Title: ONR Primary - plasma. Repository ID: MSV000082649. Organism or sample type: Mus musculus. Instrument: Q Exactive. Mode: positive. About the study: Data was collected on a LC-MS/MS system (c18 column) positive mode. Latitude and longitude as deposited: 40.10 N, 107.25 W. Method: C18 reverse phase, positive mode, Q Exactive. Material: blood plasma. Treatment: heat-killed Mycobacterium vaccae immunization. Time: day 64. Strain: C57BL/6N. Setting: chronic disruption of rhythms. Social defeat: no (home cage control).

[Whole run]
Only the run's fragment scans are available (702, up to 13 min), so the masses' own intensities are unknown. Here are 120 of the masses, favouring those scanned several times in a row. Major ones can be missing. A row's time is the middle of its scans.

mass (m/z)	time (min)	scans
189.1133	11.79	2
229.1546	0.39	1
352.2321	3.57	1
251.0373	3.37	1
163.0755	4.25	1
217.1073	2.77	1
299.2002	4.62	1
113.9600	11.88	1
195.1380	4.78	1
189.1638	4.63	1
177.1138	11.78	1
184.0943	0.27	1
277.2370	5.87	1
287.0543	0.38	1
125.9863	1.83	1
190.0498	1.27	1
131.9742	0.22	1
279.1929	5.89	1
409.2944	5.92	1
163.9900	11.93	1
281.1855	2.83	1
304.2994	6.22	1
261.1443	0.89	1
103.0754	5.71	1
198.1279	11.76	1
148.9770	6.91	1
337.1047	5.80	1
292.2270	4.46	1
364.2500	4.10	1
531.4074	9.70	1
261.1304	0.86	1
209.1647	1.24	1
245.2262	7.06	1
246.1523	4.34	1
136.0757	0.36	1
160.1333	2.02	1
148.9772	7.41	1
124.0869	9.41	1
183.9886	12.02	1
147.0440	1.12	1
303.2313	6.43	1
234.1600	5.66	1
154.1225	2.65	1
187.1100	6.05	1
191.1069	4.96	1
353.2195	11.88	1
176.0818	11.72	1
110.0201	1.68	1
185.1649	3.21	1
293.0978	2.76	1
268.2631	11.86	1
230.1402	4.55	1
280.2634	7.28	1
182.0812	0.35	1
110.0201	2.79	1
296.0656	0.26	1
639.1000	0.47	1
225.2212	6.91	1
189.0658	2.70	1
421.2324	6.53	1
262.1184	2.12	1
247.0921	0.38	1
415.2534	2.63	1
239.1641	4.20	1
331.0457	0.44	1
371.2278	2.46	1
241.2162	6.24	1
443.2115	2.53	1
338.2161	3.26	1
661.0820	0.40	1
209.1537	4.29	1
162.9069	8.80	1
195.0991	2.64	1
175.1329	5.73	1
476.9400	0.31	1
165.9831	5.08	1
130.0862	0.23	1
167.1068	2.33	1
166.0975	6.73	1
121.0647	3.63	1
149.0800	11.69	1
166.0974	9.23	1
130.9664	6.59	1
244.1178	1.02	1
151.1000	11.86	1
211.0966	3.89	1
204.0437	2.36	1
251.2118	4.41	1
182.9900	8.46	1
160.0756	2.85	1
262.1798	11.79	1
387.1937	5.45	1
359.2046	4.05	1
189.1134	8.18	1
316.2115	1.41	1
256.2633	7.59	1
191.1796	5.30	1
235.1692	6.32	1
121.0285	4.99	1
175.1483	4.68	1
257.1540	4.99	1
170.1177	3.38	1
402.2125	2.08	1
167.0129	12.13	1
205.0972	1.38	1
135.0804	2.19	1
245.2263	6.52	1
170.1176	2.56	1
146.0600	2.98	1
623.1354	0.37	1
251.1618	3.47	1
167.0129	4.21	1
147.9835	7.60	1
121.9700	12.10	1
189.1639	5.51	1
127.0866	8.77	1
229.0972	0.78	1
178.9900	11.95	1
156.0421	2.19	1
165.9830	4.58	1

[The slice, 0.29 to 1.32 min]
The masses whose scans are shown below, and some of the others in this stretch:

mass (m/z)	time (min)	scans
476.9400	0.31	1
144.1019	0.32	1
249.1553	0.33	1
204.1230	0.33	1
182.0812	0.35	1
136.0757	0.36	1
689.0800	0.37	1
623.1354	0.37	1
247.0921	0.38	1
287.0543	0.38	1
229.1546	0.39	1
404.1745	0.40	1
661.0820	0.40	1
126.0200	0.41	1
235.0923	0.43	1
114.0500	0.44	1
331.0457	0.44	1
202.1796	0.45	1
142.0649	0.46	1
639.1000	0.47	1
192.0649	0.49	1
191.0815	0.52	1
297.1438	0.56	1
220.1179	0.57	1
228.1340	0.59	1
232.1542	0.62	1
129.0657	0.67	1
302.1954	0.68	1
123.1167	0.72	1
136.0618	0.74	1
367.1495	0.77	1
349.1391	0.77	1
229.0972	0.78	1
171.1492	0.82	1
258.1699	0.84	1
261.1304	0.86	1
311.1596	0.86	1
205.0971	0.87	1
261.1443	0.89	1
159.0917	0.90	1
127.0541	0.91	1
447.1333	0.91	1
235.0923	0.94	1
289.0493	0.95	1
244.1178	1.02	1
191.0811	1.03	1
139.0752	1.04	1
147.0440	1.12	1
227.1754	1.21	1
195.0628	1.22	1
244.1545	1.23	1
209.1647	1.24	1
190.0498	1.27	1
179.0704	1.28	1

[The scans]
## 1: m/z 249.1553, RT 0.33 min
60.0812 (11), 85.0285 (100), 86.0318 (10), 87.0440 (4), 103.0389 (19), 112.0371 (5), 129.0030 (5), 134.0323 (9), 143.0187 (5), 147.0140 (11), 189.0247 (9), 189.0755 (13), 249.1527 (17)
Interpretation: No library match. No formula scored well. By mass alone: 60.0812 C3H10N+.

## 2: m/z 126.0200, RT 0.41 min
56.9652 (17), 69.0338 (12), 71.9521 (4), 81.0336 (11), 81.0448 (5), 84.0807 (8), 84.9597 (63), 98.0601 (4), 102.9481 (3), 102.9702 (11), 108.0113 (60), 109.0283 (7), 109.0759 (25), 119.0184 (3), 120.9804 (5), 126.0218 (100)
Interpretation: C2H8NO3S+; most likely C2H7NO3S as [M+H]+. No structure assigned.

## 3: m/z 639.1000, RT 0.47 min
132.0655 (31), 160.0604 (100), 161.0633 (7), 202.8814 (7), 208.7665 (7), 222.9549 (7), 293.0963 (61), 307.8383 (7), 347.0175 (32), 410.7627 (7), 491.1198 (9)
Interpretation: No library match. No formula scored well. By mass alone: 160.0604 C6H10NO4+, 132.0655 C5H10NO3+.

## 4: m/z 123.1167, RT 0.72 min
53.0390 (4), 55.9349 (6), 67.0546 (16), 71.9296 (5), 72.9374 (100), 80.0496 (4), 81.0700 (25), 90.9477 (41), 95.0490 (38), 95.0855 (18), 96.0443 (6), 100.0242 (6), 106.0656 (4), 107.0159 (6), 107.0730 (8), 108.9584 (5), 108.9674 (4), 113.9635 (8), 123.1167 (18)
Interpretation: The ion is C9H15+. Possibly formed in the source. Some main peaks are unassigned, so the spectrum may be mixed.

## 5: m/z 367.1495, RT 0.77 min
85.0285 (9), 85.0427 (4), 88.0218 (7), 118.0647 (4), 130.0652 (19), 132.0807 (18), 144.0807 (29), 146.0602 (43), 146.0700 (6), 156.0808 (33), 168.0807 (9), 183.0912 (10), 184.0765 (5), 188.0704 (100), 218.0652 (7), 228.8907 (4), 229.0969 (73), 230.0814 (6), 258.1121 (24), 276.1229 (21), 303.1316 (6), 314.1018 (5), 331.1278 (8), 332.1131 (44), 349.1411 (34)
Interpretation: Tentative: 1-beta-D-Glucopyranosyl-L-tryptophan (C17H22N2O7, [M+H]+), NC(Cc1cn(C2OC(CO)C(O)C(O)C2O)c2ccccc12)C(=O)O, or a close isomer.
Assigned peaks:
- 85.0285: C4H5O2+
- 118.0647: C8H8N+
- 130.0652: C9H8N+
- 132.0807: C9H10N+
- 144.0807: C10H10N+
- 146.0602: C9H8NO+
- 156.0808: C11H10N+
- 168.0807: C12H10N+
- 183.0912: C12H11N2+
- 184.0765: C12H10NO+
- 188.0704: C11H10NO2+
- 218.0652: C8H12NO6+
- 229.0969: C13H13N2O2+
- 230.0814: C13H12NO3+
- 258.1121: C15H16NO3+
- 276.1229: C15H18NO4+ (C2H5NO3 lost)
- 314.1018: C17H16NO5+ (2 H2O + NH3 lost)
- 332.1131: C17H18NO6+ (H2O + NH3 lost)

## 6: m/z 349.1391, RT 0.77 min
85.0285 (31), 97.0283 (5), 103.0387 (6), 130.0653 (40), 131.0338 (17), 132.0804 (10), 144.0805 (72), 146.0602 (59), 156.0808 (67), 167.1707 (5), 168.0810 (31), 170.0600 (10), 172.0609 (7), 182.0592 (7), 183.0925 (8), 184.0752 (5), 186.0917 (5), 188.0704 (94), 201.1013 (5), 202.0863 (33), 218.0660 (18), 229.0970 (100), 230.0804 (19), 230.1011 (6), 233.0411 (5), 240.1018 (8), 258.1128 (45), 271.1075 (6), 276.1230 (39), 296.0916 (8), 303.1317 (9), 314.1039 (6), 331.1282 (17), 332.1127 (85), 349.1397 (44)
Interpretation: Comes out with scan 5, and the two masses fit one molecule, C17H22N2O7, as [M+H]+ there and [M+H-H2O]+ here. So this ion is probably C17H21N2O6+.
Assigned peaks:
- 85.0285: C4H5O2+
- 97.0283: C5H5O2+
- 103.0387: C4H7O3+
- 130.0653: C9H8N+
- 131.0338: C5H7O4+
- 132.0804: C9H10N+
- 144.0805: C10H10N+
- 146.0602: C9H8NO+
- 156.0808: C11H10N+
- 168.0810: C12H10N+
- 170.0600: C11H8NO+
- 172.0609: C7H10NO4+
- 182.0592: C12H8NO+
- 183.0925: C12H11N2+
- 184.0752: C12H10NO+
- 186.0917: C12H12NO+
- 188.0704: C11H10NO2+
- 201.1013: C12H13N2O+
- 202.0863: C12H12NO2+
- 218.0660: C8H12NO6+
- 229.0970: C13H13N2O2+
- 230.0804: C13H12NO3+
- 240.1018: C15H14NO2+
- 258.1128: C15H16NO3+ (C2H5NO3 lost)
- 271.1075: C15H15N2O3+ (C2H6O3 lost)
- 276.1230: C15H18NO4+ (C2H3NO2 lost)
- 296.0916: C17H14NO4+ (2 H2O + NH3 lost)
- 331.1282: C17H19N2O5+ (H2O lost)
- 332.1127: C17H18NO6+ (NH3 lost)
- 349.1397: C17H21N2O6+ (precursor)

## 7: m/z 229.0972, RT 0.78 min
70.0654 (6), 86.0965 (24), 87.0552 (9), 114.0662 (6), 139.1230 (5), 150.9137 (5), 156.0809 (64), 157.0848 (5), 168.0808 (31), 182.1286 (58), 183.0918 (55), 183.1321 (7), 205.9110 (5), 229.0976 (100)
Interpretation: The ion is C13H13N2O2+.
Assigned peaks:
- 70.0654: C4H8N+
- 87.0552: C3H7N2O+
- 156.0809: C11H10N+ (C2H3NO2 lost)
- 168.0808: C12H10N+ (CH3NO2 lost)
- 183.0918: C12H11N2+ (CH2O2 lost)
- 229.0976: C13H13N2O2+ (precursor)
Chance of each structure for C13H12N2O2 [M+H]+:
- 24% 1,2,3,4-tetrahydroazepino[4,5-b]indole-2-carboxylic acid, O=C(O)C1CC2=c3ccccc3=NC2=CCN1
- 22% CC1=NC(C(=O)O)Cc2c1[nH]c1ccccc21
- 12% 1,4,10,10a-tetrahydrophenazine-1-carboxylic acid, O=C(O)C1C=CCC2=Nc3ccccc3NC21
- 42% something else

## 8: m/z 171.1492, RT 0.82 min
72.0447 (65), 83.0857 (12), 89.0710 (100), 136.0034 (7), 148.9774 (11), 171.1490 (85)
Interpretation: C9H19N2O+; most likely C9H18N2O as [M+H]+. No structure assigned.
Assigned peaks:
- 72.0447: C3H6NO+ (C6H13N lost)
- 83.0857: C6H11+ (C3H8N2O lost)
- 89.0710: C3H9N2O+ (C6H10 lost)
- 171.1490: C9H19N2O+ (precursor)
Chance of each structure for C9H18N2O [M+H]+:
- 28% 3-Cyclohexyl-1,1-dimethylurea, CN(C)C(=O)NC1CCCCC1
- 72% something else

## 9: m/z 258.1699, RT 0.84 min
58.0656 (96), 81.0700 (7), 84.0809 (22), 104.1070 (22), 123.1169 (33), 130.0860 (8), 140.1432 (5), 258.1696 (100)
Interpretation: The ion is C13H24NO4+.
Assigned peaks:
- 58.0656: C3H8N+
- 81.0700: C6H9+
- 84.0809: C5H10N+
- 104.1070: C5H14NO+
- 123.1169: C9H15+
- 130.0860: C6H12NO2+
- 140.1432: C9H18N+
- 258.1696: C13H24NO4+ (precursor)

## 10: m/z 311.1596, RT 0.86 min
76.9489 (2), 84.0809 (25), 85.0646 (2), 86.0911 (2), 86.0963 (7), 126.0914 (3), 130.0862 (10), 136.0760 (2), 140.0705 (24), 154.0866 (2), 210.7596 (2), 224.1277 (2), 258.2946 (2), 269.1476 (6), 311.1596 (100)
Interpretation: C15H23N2O5+; most likely C15H22N2O5 as [M+H]+. No structure assigned. Likely class: Carboxylic acids and derivatives.
Assigned peaks:
- 84.0809: C5H10N+
- 85.0646: C5H9O+
- 86.0963: C5H12N+
- 126.0914: C7H12NO+
- 130.0862: C6H12NO2+
- 136.0760: C8H10NO+
- 140.0705: C7H10NO2+
- 154.0866: C8H12NO2+
- 224.1277: C12H18NO3+ (C3H5NO2 lost)
- 311.1596: C15H23N2O5+ (precursor)
Chance of each structure for C15H22N2O5 [M+H]+:
- 7% COc1cn(CCCCC(NC(C)=O)C(=O)O)c(C)cc1=O (in silico)
- 3% CCc1c(O)c(=O)ccn1CCCCC(NC(C)=O)C(=O)O (in silico)
- 90% something else

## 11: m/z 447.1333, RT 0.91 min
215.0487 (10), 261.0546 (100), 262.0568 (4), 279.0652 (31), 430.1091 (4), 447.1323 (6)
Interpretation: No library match. Ranked ion formulas (unconfirmed): C20H23N4O6S+, score 0.64. Top candidate: [M+H]+ of C20H22N4O6S.

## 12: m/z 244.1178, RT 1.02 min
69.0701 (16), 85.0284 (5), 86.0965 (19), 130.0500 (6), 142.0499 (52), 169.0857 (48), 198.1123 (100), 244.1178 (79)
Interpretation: C11H18NO5+; most likely C11H17NO5 as [M+H]+. No structure assigned. Likely class: Carboxylic acids and derivatives.
Assigned peaks:
- 69.0701: C5H9+
- 85.0284: C4H5O2+
- 86.0965: C5H12N+
- 130.0500: C5H8NO3+
- 142.0499: C6H8NO3+
- 169.0857: C9H13O3+ (C2H5NO2 lost)
- 198.1123: C10H16NO3+ (CH2O2 lost)
- 244.1178: C11H18NO5+ (precursor)
Chance of each structure for C11H17NO5 [M+H]+:
- 37% CC(C)CC(C(=O)O)N1CC(C(=O)O)CC1=O
- 5% CCC(C)C(C(=O)O)N1CC(C(=O)O)CC1=O
- 58% something else

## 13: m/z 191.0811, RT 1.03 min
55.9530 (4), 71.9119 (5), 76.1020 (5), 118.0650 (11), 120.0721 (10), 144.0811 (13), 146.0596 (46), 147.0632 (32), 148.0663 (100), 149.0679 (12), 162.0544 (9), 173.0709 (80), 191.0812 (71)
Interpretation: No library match. No formula scored well. Neutral losses: H2O to 173.0709, CH3NO to 146.0596. By mass alone: 146.0596 C9H8NO+, 144.0811 C10H10N+, 118.0650 C8H8N+.

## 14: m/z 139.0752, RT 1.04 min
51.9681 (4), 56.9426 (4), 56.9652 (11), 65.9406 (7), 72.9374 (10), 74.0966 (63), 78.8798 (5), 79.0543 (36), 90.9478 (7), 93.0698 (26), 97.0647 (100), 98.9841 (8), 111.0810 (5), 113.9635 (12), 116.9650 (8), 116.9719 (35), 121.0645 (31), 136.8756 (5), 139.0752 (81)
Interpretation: The ion is C8H11O2+.
Assigned peaks:
- 79.0543: C6H7+ (C2H4O2 lost)
- 93.0698: C7H9+ (CH2O2 lost)
- 97.0647: C6H9O+ (C2H2O lost)
- 111.0810: C7H11O+ (CO lost)
- 121.0645: C8H9O+ (H2O lost)
- 139.0752: C8H11O2+ (precursor)
Chance of each structure for C8H10O2 [M+H]+:
- 25% 3-Acetyl-2,5-dimethylfuran, CC(=O)c1cc(C)oc1C
- 4% 3-prop-2-enylidenepentane-2,4-dione, C=CC=C(C(C)=O)C(C)=O
- 4% 1-(5-methylfuran-2-yl)propan-2-one, CC(=O)Cc1ccc(C)o1
- 3% [(1Z,3Z)-hexa-1,3,5-trienyl] acetate, C=CC=CC=COC(C)=O
- 64% something else

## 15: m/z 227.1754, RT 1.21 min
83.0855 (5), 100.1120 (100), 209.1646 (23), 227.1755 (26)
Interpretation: The ion is C12H23N2O2+.
Assigned peaks:
- 83.0855: C6H11+
- 100.1120: C6H14N+
- 209.1646: C12H21N2O+ (H2O lost)
- 227.1755: C12H23N2O2+ (precursor)

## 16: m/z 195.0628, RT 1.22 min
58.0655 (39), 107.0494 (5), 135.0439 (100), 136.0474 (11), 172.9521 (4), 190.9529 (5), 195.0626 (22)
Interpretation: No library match. No formula scored well. By mass alone: 58.0655 C3H8N+.

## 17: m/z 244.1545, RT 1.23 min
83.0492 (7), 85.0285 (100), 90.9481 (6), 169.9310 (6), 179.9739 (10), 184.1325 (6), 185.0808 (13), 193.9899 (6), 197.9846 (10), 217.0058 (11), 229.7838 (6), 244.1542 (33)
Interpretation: Best ion formula, uncertain: C12H22NO4+. The call may need more than this one scan.
Assigned peaks:
- 83.0492: C5H7O+
- 85.0285: C4H5O2+
- 184.1325: C10H18NO2+ (C2H4O2 lost)
- 185.0808: C9H13O4+ (C3H9N lost)
- 244.1542: C12H22NO4+ (precursor)

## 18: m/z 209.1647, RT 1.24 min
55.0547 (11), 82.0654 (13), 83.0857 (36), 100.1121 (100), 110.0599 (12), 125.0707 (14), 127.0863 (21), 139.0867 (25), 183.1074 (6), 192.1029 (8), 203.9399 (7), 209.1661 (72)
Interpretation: The ion is C12H21N2O+.
Assigned peaks:
- 55.0547: C4H7+
- 82.0654: C5H8N+
- 83.0857: C6H11+
- 100.1121: C6H14N+
- 110.0599: C6H8NO+ (C6H13N lost)
- 125.0707: C6H9N2O+ (C6H12 lost)
- 127.0863: C6H11N2O+ (C6H10 lost)
- 139.0867: C7H11N2O+ (C5H10 lost)
- 209.1661: C12H21N2O+ (precursor)

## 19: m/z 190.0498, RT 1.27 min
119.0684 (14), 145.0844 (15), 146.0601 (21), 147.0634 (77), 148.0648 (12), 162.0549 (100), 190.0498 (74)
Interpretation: Best ion formula, uncertain: C10H8NO3+.
Assigned peaks:
- 146.0601: C9H8NO+ (CO2 lost)
- 162.0549: C9H8NO2+ (CO lost)
- 190.0498: C10H8NO3+ (precursor)
Chance of each structure for C10H7NO3 [M+H]+:
- 24% Kynurenic acid, O=C(O)c1cc(=O)c2ccccc2[nH]1
- 4% 8-hydroxy-2-quinolinecarboxylic acid, O=C(O)c1ccc2cccc(O)c2n1
- 72% something else

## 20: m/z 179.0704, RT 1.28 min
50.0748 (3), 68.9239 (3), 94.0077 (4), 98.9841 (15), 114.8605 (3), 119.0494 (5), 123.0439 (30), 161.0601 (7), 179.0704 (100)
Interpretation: The ion is C10H11O3+.
Assigned peaks:
- 119.0494: C8H7O+ (C2H4O2 lost)
- 123.0439: C7H7O2+ (C3H4O lost)
- 161.0601: C10H9O2+ (H2O lost)
- 179.0704: C10H11O3+ (precursor)

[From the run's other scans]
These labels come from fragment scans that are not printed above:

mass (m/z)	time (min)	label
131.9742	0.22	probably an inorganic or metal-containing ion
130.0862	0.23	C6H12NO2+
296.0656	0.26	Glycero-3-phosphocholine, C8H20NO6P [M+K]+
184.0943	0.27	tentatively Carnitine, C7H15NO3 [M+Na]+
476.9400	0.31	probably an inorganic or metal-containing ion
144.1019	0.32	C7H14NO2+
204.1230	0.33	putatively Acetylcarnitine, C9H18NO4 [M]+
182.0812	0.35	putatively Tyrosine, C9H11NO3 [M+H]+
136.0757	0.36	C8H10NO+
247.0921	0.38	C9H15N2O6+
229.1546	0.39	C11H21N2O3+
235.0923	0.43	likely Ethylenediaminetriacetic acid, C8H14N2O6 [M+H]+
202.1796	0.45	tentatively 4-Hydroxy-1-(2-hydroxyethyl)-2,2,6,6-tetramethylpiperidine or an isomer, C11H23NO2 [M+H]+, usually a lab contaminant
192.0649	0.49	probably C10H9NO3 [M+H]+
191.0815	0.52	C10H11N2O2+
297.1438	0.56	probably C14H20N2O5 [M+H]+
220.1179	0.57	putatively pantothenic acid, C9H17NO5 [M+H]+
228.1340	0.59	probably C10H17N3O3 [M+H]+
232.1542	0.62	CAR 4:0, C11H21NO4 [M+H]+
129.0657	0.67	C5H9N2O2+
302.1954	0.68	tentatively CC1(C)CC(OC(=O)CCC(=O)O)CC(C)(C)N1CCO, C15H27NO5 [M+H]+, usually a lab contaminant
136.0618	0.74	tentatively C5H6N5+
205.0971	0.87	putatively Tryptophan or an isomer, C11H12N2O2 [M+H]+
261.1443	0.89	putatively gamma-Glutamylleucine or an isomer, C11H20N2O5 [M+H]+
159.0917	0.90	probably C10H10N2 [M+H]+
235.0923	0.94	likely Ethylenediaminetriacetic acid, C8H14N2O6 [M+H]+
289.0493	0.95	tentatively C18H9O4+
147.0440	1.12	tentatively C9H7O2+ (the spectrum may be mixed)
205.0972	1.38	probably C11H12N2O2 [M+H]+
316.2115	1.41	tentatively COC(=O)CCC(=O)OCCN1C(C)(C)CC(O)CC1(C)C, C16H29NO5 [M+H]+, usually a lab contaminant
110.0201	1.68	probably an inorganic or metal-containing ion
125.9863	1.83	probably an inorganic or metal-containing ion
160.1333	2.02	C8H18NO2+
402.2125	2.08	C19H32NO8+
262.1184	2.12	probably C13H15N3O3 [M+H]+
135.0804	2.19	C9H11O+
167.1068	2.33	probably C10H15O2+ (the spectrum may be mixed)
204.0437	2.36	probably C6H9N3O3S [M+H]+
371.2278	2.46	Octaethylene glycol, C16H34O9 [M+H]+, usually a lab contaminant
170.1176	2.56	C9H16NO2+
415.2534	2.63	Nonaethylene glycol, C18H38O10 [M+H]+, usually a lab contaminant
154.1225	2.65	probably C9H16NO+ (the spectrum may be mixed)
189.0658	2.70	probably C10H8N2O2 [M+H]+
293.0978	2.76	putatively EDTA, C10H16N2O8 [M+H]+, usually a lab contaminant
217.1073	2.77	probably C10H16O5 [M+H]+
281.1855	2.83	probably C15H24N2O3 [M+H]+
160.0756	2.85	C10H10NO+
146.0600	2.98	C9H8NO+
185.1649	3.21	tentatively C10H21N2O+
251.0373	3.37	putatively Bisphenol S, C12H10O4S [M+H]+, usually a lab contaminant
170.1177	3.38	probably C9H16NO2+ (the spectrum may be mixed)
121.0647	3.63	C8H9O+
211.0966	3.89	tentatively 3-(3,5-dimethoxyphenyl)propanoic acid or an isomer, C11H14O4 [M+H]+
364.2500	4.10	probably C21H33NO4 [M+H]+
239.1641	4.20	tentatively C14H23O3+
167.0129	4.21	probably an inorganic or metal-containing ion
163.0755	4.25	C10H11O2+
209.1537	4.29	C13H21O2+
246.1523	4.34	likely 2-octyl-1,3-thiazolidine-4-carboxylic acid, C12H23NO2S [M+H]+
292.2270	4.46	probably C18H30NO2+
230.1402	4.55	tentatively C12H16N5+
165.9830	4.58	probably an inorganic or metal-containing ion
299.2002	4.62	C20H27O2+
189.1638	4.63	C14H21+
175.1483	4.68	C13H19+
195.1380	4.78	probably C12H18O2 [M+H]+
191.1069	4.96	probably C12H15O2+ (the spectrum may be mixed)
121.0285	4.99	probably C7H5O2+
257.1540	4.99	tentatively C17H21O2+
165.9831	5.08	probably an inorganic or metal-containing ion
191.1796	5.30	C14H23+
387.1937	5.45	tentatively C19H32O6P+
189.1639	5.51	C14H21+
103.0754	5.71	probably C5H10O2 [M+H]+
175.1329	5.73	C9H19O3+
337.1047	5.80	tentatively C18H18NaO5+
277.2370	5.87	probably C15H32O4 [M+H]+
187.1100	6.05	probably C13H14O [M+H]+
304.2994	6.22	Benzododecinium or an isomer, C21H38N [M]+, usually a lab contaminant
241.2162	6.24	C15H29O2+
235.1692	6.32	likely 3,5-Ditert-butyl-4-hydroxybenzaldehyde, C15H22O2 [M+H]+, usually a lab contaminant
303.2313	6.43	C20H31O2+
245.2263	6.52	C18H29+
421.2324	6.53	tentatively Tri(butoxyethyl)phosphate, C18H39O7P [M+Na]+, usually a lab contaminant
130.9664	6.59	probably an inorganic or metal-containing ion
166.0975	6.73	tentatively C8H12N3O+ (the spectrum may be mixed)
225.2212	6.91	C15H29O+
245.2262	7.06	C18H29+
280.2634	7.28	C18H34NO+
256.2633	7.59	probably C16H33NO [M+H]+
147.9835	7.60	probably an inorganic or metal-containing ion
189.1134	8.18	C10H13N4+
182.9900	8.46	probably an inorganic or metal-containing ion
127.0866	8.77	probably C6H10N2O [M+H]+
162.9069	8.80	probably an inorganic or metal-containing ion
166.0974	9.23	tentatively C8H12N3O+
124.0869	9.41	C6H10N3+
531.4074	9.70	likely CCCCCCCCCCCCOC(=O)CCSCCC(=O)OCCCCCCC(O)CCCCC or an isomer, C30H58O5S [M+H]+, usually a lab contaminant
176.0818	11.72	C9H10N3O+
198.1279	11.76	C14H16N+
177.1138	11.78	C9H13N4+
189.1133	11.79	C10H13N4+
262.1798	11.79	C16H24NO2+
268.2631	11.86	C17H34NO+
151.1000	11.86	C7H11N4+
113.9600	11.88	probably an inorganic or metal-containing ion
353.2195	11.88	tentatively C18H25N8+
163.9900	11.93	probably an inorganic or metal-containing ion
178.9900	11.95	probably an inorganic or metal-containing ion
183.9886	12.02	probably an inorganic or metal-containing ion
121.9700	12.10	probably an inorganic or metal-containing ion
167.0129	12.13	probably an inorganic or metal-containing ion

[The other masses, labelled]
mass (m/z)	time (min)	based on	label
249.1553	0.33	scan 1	no label
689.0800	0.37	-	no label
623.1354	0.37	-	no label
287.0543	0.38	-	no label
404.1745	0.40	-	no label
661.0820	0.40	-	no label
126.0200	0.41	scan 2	probably C2H7NO3S [M+H]+
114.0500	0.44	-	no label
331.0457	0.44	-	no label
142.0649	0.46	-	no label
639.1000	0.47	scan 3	no label
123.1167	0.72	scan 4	probably C9H15+ (the spectrum may be mixed)
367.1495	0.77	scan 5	tentatively 1-beta-D-Glucopyranosyl-L-tryptophan or an isomer, C17H22N2O7 [M+H]+
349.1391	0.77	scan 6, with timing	probably [M+H-H2O]+ of the molecule that gives 367.1495 (tentatively 1-beta-D-Glucopyranosyl-L-tryptophan or an isomer)
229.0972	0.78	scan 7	C13H13N2O2+
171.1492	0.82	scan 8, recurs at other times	probably C9H18N2O [M+H]+ (perhaps background, or a peak's tail)
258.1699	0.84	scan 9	C13H24NO4+
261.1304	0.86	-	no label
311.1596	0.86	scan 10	probably C15H22N2O5 [M+H]+
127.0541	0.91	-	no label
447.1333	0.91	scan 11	no label
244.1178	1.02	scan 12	probably C11H17NO5 [M+H]+
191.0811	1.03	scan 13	no label
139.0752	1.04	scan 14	C8H11O2+
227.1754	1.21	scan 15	C12H23N2O2+
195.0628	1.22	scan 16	no label
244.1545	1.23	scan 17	tentatively C12H22NO4+
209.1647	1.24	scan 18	C12H21N2O+
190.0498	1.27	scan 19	tentatively C10H8NO3+
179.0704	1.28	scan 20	C10H11O3+
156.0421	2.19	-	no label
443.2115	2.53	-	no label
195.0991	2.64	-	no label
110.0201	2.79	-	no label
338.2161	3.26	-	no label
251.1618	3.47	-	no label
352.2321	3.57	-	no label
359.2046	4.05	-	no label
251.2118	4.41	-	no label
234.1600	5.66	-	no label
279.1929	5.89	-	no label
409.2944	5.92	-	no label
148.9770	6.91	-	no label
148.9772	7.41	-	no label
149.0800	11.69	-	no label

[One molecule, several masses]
- At 0.77 min, 2 masses probably come from one molecule, tentatively 1-beta-D-Glucopyranosyl-L-tryptophan or an isomer (C17H22N2O7): 367.1495 [M+H]+ and 349.1391 [M+H-H2O]+.